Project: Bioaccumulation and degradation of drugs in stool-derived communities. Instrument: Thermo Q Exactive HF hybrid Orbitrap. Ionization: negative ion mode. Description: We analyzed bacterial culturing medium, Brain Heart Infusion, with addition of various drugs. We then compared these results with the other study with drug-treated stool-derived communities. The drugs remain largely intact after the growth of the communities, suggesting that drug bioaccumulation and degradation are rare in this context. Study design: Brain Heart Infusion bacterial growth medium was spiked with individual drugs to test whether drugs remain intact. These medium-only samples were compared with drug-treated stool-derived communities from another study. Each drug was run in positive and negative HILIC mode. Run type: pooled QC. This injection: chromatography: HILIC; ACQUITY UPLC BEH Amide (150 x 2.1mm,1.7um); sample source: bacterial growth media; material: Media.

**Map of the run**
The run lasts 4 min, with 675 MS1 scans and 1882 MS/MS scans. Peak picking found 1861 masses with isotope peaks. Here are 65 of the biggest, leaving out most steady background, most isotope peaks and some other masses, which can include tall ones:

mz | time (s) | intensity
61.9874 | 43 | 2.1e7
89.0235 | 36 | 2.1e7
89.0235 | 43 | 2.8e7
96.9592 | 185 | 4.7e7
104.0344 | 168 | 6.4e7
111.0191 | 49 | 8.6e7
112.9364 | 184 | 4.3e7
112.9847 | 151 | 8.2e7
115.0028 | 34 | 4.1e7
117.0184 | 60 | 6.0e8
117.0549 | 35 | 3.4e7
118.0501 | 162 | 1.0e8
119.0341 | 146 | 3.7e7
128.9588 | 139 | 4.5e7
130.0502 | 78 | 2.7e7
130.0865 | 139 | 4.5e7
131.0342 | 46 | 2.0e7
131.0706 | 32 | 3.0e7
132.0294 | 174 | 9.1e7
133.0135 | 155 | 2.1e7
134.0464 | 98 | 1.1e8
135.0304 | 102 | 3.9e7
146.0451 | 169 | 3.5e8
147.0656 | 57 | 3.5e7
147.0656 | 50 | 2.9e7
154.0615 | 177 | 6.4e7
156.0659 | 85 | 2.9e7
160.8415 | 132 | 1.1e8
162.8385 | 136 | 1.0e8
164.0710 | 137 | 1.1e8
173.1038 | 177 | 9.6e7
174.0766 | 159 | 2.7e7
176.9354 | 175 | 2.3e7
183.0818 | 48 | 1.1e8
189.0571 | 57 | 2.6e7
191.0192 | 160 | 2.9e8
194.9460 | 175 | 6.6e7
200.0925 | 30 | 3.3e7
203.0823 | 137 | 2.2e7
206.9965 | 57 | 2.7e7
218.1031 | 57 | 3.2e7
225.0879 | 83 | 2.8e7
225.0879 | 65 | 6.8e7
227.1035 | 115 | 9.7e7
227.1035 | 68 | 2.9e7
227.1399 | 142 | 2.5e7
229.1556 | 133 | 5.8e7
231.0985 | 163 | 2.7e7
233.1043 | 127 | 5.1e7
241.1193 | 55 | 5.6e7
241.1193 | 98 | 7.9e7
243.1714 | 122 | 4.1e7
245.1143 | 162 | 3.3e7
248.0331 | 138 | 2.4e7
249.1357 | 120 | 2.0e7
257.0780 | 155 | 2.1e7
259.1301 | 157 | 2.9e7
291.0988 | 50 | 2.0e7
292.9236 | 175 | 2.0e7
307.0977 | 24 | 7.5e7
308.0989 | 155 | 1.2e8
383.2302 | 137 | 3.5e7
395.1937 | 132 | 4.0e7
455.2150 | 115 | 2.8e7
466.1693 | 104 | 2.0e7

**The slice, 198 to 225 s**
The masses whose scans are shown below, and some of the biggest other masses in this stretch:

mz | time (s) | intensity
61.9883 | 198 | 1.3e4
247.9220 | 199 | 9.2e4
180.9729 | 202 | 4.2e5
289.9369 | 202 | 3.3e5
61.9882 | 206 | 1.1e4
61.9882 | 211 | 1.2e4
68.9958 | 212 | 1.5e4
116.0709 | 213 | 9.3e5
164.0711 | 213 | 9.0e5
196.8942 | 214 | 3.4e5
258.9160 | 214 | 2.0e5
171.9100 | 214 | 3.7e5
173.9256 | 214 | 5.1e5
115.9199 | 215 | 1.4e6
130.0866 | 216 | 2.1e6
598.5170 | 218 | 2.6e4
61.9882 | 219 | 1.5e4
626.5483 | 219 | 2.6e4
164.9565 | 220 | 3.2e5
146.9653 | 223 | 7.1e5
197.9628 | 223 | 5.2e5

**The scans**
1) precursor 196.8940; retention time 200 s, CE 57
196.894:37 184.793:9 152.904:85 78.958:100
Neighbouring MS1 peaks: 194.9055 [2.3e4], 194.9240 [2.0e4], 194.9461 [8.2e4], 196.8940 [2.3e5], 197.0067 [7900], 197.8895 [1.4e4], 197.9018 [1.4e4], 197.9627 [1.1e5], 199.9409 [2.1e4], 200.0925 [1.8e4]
Likely inorganic or metal-containing ion. A better scan would help confirm this. (p = 0.78)

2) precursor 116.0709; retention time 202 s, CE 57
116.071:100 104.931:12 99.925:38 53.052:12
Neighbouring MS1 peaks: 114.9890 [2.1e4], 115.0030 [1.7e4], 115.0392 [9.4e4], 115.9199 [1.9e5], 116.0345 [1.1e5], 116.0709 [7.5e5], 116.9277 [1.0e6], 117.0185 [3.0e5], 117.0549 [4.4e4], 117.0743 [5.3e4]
Best ion formula, uncertain: C5H10NO2-.

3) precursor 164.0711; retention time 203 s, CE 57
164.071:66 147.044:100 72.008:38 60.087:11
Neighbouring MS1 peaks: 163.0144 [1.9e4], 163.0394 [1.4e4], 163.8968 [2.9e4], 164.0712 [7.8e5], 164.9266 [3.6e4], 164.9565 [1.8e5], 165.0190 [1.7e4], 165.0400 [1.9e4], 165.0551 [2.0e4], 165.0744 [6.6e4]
Neutral losses: NH3 to 147.044. Assigned ions: 147.044 C9H7O2-, 72.008 C2H2NO2-. Ion C9H10NO2-, likely [M-H]- of C9H11NO2; structure open. (p = 0.79).
Ranked candidates for C9H11NO2 [M-H]-:
  0.30 Phenylalanine, NC(Cc1ccccc1)C(=O)O
  0.70 other

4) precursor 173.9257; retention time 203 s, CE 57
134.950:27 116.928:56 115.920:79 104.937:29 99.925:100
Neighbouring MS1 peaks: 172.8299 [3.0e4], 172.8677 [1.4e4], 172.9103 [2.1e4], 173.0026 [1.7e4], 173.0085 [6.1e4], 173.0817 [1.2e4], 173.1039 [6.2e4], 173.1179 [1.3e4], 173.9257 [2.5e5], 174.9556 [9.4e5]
Likely metal adduct ion. (p = 0.86)

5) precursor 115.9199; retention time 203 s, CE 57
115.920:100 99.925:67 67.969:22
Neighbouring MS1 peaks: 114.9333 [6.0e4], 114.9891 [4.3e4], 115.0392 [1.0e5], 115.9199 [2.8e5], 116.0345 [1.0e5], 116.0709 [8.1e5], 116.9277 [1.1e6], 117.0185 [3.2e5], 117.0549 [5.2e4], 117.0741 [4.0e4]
Likely inorganic or metal-containing ion. A better scan would help confirm this. (p = 0.78) The spectrum may be mixed.

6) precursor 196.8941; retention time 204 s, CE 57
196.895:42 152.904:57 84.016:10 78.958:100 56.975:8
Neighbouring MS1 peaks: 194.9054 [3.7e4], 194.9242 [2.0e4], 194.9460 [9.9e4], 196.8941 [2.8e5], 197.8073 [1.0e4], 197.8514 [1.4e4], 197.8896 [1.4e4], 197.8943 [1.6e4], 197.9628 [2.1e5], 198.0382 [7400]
Likely inorganic or metal-containing ion. (p = 0.65)

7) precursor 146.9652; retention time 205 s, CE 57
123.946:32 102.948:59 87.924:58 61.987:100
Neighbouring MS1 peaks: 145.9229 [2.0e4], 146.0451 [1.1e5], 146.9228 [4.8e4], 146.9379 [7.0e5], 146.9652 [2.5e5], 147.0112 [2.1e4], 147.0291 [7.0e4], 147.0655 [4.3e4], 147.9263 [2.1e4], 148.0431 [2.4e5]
Likely inorganic or metal-containing ion. (p = 0.80) The spectrum may be mixed.

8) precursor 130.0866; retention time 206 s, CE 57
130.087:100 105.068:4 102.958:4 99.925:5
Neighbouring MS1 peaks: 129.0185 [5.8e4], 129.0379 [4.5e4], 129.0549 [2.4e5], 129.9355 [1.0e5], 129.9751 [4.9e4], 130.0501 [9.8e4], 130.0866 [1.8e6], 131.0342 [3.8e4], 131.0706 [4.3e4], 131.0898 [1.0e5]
Best ion formula, uncertain: C6H12NO2-.

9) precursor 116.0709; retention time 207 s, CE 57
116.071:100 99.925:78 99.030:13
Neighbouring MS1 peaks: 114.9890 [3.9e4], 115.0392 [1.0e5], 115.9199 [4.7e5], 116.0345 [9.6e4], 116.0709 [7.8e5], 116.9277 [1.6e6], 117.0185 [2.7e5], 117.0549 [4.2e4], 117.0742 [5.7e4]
Best ion formula, uncertain: C5H10NO2-. A better scan would help confirm this.

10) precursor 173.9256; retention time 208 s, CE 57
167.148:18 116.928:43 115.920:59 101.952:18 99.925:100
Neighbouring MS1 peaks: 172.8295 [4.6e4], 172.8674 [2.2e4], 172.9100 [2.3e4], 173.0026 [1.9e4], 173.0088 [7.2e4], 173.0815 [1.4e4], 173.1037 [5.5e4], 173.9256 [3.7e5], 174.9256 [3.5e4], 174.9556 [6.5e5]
Likely metal adduct ion. (p = 0.86)

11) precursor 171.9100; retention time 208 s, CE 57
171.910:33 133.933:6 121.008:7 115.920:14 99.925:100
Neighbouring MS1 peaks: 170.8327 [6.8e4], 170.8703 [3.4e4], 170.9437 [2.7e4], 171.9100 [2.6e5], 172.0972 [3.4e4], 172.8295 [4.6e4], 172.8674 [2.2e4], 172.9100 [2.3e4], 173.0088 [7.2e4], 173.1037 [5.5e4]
Likely inorganic or metal-containing ion. (p = 0.65)

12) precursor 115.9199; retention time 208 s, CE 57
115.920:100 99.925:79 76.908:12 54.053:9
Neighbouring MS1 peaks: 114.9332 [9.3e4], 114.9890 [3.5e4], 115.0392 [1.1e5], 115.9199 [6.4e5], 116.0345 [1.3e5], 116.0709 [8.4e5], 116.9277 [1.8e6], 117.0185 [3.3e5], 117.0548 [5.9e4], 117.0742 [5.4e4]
Likely inorganic or metal-containing ion. A better scan would help confirm this. (p = 0.78) The spectrum may be mixed.

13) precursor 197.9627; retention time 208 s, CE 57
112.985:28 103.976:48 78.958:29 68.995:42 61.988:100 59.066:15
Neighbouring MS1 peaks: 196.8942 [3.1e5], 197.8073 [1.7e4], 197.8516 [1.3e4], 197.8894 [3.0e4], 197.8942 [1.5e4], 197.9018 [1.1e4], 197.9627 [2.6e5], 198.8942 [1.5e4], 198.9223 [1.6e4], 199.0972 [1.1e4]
Reads as salt cluster ion (C2NO5F3Na-). (p = 0.97)

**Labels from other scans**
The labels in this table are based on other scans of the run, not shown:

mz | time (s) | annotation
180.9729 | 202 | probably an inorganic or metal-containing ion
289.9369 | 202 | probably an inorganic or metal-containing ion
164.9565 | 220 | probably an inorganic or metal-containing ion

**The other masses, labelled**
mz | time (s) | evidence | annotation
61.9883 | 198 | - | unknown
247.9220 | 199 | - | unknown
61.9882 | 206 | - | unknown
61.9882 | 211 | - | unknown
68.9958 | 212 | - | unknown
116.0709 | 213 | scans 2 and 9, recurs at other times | tentatively C5H10NO2- (perhaps background, or a peak's tail)
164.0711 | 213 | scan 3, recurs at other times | probably C9H11NO2 [M-H]- (perhaps background, or a peak's tail)
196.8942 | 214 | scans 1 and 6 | probably an inorganic or metal-containing ion
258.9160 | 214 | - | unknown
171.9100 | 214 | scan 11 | probably an inorganic or metal-containing ion
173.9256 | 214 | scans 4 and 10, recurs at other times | probably a metal adduct ion (perhaps background, or a peak's tail)
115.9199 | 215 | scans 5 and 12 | probably an inorganic or metal-containing ion
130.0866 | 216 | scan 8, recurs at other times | tentatively C6H12NO2- (perhaps background, or a peak's tail)
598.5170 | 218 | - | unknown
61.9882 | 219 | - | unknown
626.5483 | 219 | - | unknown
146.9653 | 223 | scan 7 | probably an inorganic or metal-containing ion
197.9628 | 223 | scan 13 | probably a salt cluster ion